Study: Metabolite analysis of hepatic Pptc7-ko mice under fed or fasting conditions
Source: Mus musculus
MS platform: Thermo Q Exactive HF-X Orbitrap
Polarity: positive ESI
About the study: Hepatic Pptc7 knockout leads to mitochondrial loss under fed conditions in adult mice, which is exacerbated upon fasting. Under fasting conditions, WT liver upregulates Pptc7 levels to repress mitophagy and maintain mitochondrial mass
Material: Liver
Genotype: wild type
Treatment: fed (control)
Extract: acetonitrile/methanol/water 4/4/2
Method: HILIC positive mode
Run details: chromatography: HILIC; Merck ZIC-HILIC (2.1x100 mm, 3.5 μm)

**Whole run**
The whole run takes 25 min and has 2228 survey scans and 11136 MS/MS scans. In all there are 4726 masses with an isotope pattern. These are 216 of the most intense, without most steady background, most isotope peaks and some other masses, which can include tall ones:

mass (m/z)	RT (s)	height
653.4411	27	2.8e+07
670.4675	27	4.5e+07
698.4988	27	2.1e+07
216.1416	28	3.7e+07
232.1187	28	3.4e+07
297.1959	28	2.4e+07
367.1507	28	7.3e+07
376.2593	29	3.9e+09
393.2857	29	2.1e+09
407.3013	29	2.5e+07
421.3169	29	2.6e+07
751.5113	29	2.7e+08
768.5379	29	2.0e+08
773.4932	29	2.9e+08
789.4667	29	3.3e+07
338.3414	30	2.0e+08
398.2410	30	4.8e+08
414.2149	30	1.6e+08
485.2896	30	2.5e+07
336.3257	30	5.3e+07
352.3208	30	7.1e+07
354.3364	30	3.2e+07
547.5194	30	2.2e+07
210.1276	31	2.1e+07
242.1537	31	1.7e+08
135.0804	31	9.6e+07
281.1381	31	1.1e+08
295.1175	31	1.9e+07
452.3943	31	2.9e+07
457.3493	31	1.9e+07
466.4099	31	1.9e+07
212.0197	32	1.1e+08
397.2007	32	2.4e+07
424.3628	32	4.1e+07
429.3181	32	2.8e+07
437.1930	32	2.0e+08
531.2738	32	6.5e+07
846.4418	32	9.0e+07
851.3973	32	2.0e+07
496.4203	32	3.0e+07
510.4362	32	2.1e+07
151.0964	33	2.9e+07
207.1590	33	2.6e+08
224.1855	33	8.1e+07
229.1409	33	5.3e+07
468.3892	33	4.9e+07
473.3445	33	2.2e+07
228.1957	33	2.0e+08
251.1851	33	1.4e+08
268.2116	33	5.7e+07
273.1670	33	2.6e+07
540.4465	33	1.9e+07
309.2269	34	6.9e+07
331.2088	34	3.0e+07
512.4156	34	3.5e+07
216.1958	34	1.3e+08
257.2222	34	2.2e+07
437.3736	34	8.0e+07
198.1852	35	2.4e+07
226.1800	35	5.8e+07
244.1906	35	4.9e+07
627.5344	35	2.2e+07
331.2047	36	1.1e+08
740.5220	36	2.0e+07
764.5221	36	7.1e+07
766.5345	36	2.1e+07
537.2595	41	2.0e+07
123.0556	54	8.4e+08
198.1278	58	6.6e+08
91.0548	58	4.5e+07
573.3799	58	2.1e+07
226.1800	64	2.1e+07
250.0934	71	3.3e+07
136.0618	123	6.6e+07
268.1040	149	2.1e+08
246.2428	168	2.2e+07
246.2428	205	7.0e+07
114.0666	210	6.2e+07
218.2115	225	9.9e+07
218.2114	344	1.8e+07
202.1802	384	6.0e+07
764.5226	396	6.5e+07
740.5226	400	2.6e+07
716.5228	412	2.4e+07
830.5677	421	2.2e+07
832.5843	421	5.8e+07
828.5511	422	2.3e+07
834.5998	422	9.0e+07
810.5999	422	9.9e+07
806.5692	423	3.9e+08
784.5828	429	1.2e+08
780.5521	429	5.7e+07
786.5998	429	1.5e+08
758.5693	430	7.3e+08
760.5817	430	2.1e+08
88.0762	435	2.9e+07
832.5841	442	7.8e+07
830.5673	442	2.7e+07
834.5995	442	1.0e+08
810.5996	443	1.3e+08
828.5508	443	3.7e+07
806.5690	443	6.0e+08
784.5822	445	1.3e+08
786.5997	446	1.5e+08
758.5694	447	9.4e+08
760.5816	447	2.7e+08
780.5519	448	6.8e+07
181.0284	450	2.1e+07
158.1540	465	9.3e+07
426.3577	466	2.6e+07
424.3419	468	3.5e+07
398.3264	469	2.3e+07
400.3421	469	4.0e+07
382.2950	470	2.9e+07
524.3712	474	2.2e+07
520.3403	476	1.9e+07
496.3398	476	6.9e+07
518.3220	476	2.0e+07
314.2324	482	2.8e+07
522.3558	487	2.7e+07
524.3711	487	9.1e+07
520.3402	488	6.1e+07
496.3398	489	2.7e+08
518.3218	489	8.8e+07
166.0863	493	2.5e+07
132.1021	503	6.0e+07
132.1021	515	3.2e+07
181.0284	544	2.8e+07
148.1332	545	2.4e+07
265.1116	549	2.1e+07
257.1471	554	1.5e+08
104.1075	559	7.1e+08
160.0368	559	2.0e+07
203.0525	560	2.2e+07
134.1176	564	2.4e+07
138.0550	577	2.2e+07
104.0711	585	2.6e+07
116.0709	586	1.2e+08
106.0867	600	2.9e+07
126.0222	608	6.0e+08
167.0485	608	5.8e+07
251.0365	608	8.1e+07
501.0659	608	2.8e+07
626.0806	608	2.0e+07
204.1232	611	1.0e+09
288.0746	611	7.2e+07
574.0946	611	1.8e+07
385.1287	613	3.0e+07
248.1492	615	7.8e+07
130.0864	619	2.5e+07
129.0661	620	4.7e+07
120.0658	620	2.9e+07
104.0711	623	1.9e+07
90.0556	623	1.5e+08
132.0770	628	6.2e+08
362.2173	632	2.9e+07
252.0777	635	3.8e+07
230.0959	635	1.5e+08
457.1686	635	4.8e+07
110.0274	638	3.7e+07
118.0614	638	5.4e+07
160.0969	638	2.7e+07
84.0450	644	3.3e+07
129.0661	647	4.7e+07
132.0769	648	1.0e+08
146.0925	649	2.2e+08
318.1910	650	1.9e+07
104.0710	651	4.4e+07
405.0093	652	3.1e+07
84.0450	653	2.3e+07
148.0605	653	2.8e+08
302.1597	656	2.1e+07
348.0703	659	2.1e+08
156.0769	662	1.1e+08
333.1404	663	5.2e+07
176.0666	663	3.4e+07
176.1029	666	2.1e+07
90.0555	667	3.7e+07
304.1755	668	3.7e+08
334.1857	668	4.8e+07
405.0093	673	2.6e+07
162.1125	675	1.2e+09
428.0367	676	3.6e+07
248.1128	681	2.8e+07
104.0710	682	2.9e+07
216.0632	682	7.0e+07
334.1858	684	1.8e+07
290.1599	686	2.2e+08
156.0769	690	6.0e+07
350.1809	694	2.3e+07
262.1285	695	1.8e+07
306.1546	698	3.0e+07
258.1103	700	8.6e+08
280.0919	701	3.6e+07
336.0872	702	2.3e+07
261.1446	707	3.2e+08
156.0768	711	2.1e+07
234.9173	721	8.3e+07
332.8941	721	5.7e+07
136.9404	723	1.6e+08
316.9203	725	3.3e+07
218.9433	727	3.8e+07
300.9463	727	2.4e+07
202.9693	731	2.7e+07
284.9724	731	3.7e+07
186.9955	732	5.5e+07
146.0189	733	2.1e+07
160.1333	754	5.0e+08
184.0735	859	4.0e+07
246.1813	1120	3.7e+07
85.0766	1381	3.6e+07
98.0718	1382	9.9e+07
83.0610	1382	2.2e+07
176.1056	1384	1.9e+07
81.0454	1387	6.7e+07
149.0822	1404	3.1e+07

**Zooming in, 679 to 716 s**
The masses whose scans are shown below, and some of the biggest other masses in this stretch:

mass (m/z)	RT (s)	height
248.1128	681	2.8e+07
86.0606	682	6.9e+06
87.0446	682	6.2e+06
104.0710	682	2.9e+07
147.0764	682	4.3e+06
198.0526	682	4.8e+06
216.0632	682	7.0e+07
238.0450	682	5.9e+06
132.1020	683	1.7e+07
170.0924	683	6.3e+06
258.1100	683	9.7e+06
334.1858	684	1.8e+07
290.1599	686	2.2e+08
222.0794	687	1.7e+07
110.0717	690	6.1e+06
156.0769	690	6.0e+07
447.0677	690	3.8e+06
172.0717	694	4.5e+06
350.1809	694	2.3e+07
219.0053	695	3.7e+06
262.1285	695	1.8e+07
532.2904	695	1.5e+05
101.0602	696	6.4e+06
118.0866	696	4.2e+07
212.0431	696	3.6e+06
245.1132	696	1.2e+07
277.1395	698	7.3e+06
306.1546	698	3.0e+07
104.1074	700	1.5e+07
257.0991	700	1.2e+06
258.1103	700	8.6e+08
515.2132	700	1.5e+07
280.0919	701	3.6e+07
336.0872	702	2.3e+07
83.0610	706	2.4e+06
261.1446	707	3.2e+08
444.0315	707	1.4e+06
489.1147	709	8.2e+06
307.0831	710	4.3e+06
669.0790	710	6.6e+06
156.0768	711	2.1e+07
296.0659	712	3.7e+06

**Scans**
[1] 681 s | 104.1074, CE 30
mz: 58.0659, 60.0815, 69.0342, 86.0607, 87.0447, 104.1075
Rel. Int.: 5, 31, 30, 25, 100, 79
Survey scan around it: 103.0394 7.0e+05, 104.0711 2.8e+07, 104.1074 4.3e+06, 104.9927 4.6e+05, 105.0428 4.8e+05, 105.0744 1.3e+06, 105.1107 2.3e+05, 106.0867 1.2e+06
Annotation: The ion is C5H14NO+. May be an in-source fragment. Much of the strong signal is not assigned to this ion. The spectrum may be mixed.

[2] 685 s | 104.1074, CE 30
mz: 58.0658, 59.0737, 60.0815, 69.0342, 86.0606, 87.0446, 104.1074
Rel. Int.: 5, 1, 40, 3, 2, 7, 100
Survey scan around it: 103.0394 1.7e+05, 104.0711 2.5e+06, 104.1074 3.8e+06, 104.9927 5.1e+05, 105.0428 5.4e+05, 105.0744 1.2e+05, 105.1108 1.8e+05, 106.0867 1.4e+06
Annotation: Best structure, with high confidence: Choline, C[N+](C)(C)CCO (C5H14NO, [M]+). Estimated probability 0.92. Likely class: Organonitrogen compounds.
Peak formulas, by exact mass:
- 58.0658: C3H8N+ dimethyliminium
- 60.0815: C3H10N+ protonated trimethylamine
- 104.1074: precursor
Possible structures for C5H14NO [M]+ (probability):
- 0.92 Choline, C[N+](C)(C)CCO
- 0.08 other

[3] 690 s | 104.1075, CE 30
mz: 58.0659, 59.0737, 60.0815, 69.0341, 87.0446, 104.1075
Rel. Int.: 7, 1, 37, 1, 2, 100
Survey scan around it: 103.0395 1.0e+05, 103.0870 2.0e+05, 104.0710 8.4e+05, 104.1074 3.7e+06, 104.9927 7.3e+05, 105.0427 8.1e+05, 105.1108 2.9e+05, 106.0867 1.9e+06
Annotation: Best structure, with high confidence: Choline, C[N+](C)(C)CCO (C5H14NO, [M]+). Estimated probability 0.93. Likely class: Organonitrogen compounds.
Peak formulas, by exact mass:
- 58.0659: C3H8N+ dimethyliminium
- 60.0815: C3H10N+ protonated trimethylamine
- 104.1075: precursor
Possible structures for C5H14NO [M]+ (probability):
- 0.93 Choline, C[N+](C)(C)CCO
- 0.07 other

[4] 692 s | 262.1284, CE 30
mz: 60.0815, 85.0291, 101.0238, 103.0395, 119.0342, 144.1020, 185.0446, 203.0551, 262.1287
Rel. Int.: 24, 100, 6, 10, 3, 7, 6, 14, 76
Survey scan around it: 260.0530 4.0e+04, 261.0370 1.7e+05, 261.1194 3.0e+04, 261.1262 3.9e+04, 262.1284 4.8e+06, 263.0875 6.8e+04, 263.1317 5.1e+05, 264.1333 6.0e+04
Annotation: C11H19NO6, seen as [M+H]+: CAR 4:1;O2. The places of the oxygens and of any double bond are not determined. Compound class: acylcarnitine.
Peak formulas, by exact mass:
- 60.0815: C3H10N+
- 85.0291: C4H5O2+
- 101.0238: C4H5O3+
- 103.0395: C4H7O3+
- 144.1020: C7H14NO2+
- 185.0446: C8H9O5+
- 203.0551: C8H11O6+
- 262.1287: precursor

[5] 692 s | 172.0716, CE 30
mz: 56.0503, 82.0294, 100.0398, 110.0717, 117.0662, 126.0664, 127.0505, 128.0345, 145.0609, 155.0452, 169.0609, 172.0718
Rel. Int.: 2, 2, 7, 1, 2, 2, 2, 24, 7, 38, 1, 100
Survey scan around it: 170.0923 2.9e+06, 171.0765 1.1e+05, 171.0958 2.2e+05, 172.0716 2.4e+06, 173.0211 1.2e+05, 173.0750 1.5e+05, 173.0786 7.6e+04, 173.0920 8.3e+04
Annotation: The ion is C6H10N3O3+. Estimated probability 0.99.
Peak formulas, by exact mass:
- 56.0503: C3H6N+
- 82.0294: C4H4NO+
- 100.0398: C4H6NO2+
- 117.0662: C4H9N2O2+
- 126.0664: C5H8N3O+
- 127.0505: C5H7N2O2+
- 128.0345: C5H6NO3+
- 145.0609: C5H9N2O3+
- 155.0452: C6H7N2O3+
- 172.0718: precursor

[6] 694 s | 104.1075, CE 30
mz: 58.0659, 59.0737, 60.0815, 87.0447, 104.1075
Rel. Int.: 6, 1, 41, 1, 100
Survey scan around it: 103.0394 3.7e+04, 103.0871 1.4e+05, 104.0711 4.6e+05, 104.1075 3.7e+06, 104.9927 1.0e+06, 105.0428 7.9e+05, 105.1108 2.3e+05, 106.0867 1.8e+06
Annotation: Best structure, with high confidence: Choline, C[N+](C)(C)CCO (C5H14NO, [M]+). Estimated probability 0.93. Likely class: Organonitrogen compounds.
Peak formulas, by exact mass:
- 58.0659: C3H8N+ dimethyliminium
- 60.0815: C3H10N+ protonated trimethylamine
- 104.1075: precursor
Possible structures for C5H14NO [M]+ (probability):
- 0.93 Choline, C[N+](C)(C)CCO
- 0.07 other

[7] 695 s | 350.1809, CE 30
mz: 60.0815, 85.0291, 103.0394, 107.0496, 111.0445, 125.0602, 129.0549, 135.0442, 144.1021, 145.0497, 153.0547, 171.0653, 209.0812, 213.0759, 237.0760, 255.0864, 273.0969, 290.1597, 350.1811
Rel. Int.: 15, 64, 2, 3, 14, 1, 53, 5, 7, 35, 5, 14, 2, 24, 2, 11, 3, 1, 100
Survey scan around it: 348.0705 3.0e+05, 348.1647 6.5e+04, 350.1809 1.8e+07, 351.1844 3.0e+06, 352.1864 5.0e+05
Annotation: A weak lead: CAR 8:1;O4, C15H27NO8, [M+H]+. Estimated probability 0.64.
Peak formulas, by exact mass:
- 60.0815: C3H10N+
- 85.0291: C4H5O2+
- 107.0496: C7H7O+
- 111.0445: C6H7O2+
- 129.0549: C6H9O3+
- 135.0442: C8H7O2+
- 144.1021: C7H14NO2+
- 145.0497: C6H9O4+
- 153.0547: C8H9O3+
- 171.0653: C8H11O4+
- 255.0864: C12H15O6+
- 350.1811: precursor

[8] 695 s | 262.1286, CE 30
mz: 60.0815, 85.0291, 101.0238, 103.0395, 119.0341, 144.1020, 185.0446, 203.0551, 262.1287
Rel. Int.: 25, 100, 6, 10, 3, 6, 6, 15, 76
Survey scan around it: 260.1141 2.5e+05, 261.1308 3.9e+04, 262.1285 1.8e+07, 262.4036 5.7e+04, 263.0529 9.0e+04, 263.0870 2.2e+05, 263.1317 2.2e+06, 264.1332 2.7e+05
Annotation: Lipid CAR 4:1;O2 (C11H19NO6, [M+H]+), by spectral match. The places of the oxygens and of any double bond are not determined. Belongs to acylcarnitine.
Peak formulas, by exact mass:
- 60.0815: C3H10N+
- 85.0291: C4H5O2+
- 101.0238: C4H5O3+
- 103.0395: C4H7O3+
- 144.1020: C7H14NO2+
- 185.0446: C8H9O5+
- 203.0551: C8H11O6+
- 262.1287: precursor

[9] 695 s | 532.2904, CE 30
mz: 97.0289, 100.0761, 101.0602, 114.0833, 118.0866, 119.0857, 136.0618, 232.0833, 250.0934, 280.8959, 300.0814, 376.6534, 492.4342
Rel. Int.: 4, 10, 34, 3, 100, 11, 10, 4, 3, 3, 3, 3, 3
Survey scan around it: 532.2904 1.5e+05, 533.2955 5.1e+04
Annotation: Ion C28H37F3N5O2+; neutral C28H36F3N5O2, RDBE 12; structure open.
Peak formulas, by exact mass:
- 100.0761: C5H10NO+
- 101.0602: C5H9O2+
- 118.0866: C5H12NO2+
- 119.0857: C9H11+
- 136.0618: C5H6N5+
- 232.0833: C10H10N5O2+

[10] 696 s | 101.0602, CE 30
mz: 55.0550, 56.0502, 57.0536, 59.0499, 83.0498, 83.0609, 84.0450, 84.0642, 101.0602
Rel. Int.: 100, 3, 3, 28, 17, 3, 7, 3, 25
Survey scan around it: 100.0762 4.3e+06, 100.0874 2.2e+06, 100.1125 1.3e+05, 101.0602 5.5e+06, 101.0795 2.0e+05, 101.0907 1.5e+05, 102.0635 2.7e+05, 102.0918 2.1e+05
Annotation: Ion C5H9O2+, likely [M+H]+ of C5H8O2; structure open. Estimated probability 0.91.
Peak formulas, by exact mass:
- 55.0550: C4H7+
- 59.0499: C3H7O+
- 83.0498: C5H7O+
- 101.0602: precursor
Possible structures for C5H8O2 [M+H]+ (probability):
- 0.26 5-valerolactone, O=C1CCCCO1
- 0.74 other

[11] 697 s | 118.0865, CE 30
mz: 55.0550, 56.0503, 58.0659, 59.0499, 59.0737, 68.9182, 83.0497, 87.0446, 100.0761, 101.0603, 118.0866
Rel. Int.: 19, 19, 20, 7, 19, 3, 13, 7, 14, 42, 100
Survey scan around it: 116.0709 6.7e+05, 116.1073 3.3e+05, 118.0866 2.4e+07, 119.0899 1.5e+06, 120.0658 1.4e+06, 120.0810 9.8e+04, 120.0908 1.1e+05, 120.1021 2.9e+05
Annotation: Appears at about the same time as scan 10, and together they fit one molecule, C5H8O2, as [M+H]+ there and [M+NH4]+ here. So this ion is probably C5H12NO2+.
Peak formulas, by exact mass:
- 55.0550: C4H7+
- 56.0503: C3H6N+
- 58.0659: C3H8N+
- 59.0499: C3H7O+
- 83.0497: C5H7O+
- 87.0446: C4H7O2+
- 100.0761: C5H10NO+
- 101.0603: C5H9O2+
- 118.0866: precursor

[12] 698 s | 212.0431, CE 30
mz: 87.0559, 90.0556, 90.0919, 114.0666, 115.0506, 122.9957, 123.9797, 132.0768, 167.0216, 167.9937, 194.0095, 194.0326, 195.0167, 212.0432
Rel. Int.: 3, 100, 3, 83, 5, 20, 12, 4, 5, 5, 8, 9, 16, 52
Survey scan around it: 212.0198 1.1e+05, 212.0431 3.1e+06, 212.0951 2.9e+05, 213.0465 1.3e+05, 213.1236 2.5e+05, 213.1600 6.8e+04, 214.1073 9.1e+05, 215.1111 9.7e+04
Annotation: [M+H]+ of Phosphocreatine (C4H10N3O5P); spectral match. CN(CC(=O)O)C(=N)NP(=O)(O)O. Compound class: Organic acids and derivatives / Carboxylic acids and derivatives.
Peak formulas, by exact mass:
- 87.0559: C3H7N2O+
- 90.0556: C3H8NO2+
- 114.0666: C4H8N3O+
- 115.0506: C4H7N2O2+
- 123.9797: CH3NO4P+
- 132.0768: C4H10N3O2+
- 167.0216: C3H8N2O4P+
- 194.0326: C4H9N3O4P+
- 195.0167: C4H8N2O5P+
- 212.0432: precursor

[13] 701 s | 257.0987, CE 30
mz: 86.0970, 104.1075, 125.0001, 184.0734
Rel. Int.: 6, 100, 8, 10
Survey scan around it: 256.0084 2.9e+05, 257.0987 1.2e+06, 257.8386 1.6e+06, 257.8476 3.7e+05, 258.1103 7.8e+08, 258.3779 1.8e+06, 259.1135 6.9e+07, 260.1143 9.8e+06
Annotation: Unassigned.

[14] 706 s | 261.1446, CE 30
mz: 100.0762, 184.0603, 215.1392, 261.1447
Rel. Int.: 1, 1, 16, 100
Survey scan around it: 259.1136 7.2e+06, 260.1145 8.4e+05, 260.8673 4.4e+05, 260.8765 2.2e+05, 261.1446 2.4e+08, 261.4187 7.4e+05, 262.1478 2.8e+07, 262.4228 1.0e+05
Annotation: Ion C11H21N2O5+, likely [M+H]+ of C11H20N2O5; structure open. Estimated probability 0.95. Likely class: Carboxylic acids and derivatives.
Peak formulas, by exact mass:
- 215.1392: C10H19N2O3+
- 261.1447: precursor
Possible structures for C11H20N2O5 [M+H]+ (probability):
- 0.14 CC(=O)NCCCCNC(CCC(=O)O)C(=O)O
- 0.86 other

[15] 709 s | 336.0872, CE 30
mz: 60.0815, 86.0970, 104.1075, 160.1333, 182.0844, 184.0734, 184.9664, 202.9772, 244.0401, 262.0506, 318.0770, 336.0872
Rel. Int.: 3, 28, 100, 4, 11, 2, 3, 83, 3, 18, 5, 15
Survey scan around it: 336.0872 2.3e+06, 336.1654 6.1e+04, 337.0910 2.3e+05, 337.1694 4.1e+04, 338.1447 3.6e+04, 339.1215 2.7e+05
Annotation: Low-mass fragments fit 104.1075 C5H14NO+, 86.0970 C5H12N+. Commonly read as 104.1075 (choline), though other structures fit. Candidate ion formulas, none certain: C11H20N3O5P2+, score 0.46.

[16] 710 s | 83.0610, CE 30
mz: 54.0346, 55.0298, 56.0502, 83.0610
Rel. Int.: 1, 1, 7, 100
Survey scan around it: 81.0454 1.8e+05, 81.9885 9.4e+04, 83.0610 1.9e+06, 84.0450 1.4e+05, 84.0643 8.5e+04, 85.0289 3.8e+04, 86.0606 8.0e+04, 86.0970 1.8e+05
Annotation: Best ion formula, uncertain: C4H7N2+. Estimated probability 0.83. Likely class: Azoles.
Peak formulas, by exact mass:
- 54.0346: C3H4N+
- 55.0298: C2H3N2+
- 56.0502: C3H6N+
- 83.0610: precursor
Possible structures for C4H6N2 [M+H]+ (probability):
- 0.32 Fomepizole, Cc1cn[nH]c1
- 0.12 4-methylimidazole, Cc1cnc[nH]1
- 0.04 1-Methylimidazole, Cn1ccnc1
- 0.04 2-Methylimidazole, Cc1ncc[nH]1
- 0.48 other

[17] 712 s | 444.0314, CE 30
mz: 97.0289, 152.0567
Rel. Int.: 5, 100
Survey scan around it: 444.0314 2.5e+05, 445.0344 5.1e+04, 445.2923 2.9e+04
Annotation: [M+H]+ of C10H15N5O11P2; a weak lead is Guanosine diphosphate, Nc1nc(=O)c2ncn(C3OC(COP(=O)(O)OP(=O)(O)O)C(O)C3O)c2[nH]1 or something close to it. Estimated probability 0.57. Likely class: Purine nucleotides.
Peak formulas, by exact mass:
- 97.0289: C5H5O2+
Possible structures for C10H15N5O11P2 [M+H]+ (probability):
- 0.43 Guanosine diphosphate, Nc1nc(=O)c2ncn(C3OC(COP(=O)(O)OP(=O)(O)O)C(O)C3O)c2[nH]1
- 0.57 other

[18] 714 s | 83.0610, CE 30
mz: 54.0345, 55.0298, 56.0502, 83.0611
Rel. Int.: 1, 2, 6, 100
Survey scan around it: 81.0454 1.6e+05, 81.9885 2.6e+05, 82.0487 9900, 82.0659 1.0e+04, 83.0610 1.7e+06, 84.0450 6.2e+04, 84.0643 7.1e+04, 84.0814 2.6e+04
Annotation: Best ion formula, uncertain: C4H7N2+. Estimated probability 0.83. Likely class: Azoles.
Peak formulas, by exact mass:
- 54.0345: C3H4N+
- 55.0298: C2H3N2+
- 56.0502: C3H6N+
- 83.0611: precursor
Possible structures for C4H6N2 [M+H]+ (probability):
- 0.32 Fomepizole, Cc1cn[nH]c1
- 0.12 4-methylimidazole, Cc1cnc[nH]1
- 0.04 1-Methylimidazole, Cn1ccnc1
- 0.04 2-Methylimidazole, Cc1ncc[nH]1
- 0.48 other

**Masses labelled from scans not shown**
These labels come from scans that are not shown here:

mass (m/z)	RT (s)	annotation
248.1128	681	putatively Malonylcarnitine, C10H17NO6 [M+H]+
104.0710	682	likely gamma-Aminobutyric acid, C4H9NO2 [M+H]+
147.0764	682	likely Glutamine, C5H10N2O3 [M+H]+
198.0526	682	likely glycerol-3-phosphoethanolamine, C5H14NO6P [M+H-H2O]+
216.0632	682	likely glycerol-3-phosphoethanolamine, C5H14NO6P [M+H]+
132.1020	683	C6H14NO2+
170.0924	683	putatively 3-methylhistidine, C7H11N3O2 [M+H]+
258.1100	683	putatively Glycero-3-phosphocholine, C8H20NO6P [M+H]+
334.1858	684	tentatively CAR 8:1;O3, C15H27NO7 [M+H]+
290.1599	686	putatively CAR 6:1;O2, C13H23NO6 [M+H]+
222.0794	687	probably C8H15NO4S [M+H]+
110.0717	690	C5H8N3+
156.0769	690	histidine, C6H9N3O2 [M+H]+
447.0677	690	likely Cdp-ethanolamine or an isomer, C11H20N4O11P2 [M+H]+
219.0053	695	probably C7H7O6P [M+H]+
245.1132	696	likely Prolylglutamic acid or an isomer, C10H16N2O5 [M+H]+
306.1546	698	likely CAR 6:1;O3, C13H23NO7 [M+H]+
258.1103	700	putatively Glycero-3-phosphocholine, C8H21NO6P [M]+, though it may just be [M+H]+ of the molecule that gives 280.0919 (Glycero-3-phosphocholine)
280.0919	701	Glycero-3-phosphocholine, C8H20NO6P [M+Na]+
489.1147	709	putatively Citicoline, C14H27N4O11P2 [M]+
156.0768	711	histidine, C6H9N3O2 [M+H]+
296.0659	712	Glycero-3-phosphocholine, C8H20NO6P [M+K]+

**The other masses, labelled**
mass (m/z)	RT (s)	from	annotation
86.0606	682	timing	probably [M+H-H2O]+ of the molecule that gives 104.0710 (likely gamma-Aminobutyric acid)
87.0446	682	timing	probably [M+H-NH3]+ of the molecule that gives 104.0710 (likely gamma-Aminobutyric acid)
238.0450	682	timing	probably [M+Na]+ of the molecule that gives 216.0632 (likely glycerol-3-phosphoethanolamine)
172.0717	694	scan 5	C6H10N3O3+
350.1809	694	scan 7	tentatively CAR 8:1;O4, C15H27NO8 [M+H]+
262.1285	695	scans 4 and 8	putatively CAR 4:1;O2, C11H19NO6 [M+H]+
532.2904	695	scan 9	C28H37F3N5O2+
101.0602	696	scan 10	probably C5H8O2 [M+H]+
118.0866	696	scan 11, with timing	probably [M+NH4]+ of the molecule that gives 101.0602 (C5H8O2)
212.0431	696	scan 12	putatively Phosphocreatine, C4H10N3O5P [M+H]+
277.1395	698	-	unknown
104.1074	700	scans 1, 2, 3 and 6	Choline, C5H14NO [M]+
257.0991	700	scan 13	unknown
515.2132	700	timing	probably [2M+H]+ of the molecule that gives 280.0919 (Glycero-3-phosphocholine)
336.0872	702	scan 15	unknown
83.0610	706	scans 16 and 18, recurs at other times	tentatively C4H7N2+ (perhaps background, or a peak's tail)
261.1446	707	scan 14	probably C11H20N2O5 [M+H]+
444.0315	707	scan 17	tentatively Guanosine diphosphate or an isomer, C10H15N5O11P2 [M+H]+
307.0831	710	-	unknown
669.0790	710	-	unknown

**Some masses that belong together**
- At 682 s, 2 masses probably come from one molecule, likely glycerol-3-phosphoethanolamine (C5H14NO6P): 216.0632 [M+H]+ and 238.0450 [M+Na]+.
- At 682 s, 3 masses probably come from one molecule, likely gamma-Aminobutyric acid (C4H9NO2): 104.0710 [M+H]+, 86.0606 [M+H-H2O]+ and 87.0446 [M+H-NH3]+.
- At 696 s, 2 masses probably come from one molecule, C5H8O2: 101.0602 [M+H]+ and 118.0866 [M+NH4]+.
- At 701 s, 2 masses probably come from one molecule, Glycero-3-phosphocholine (C8H20NO6P): 280.0919 [M+Na]+ and 515.2132 [2M+H]+.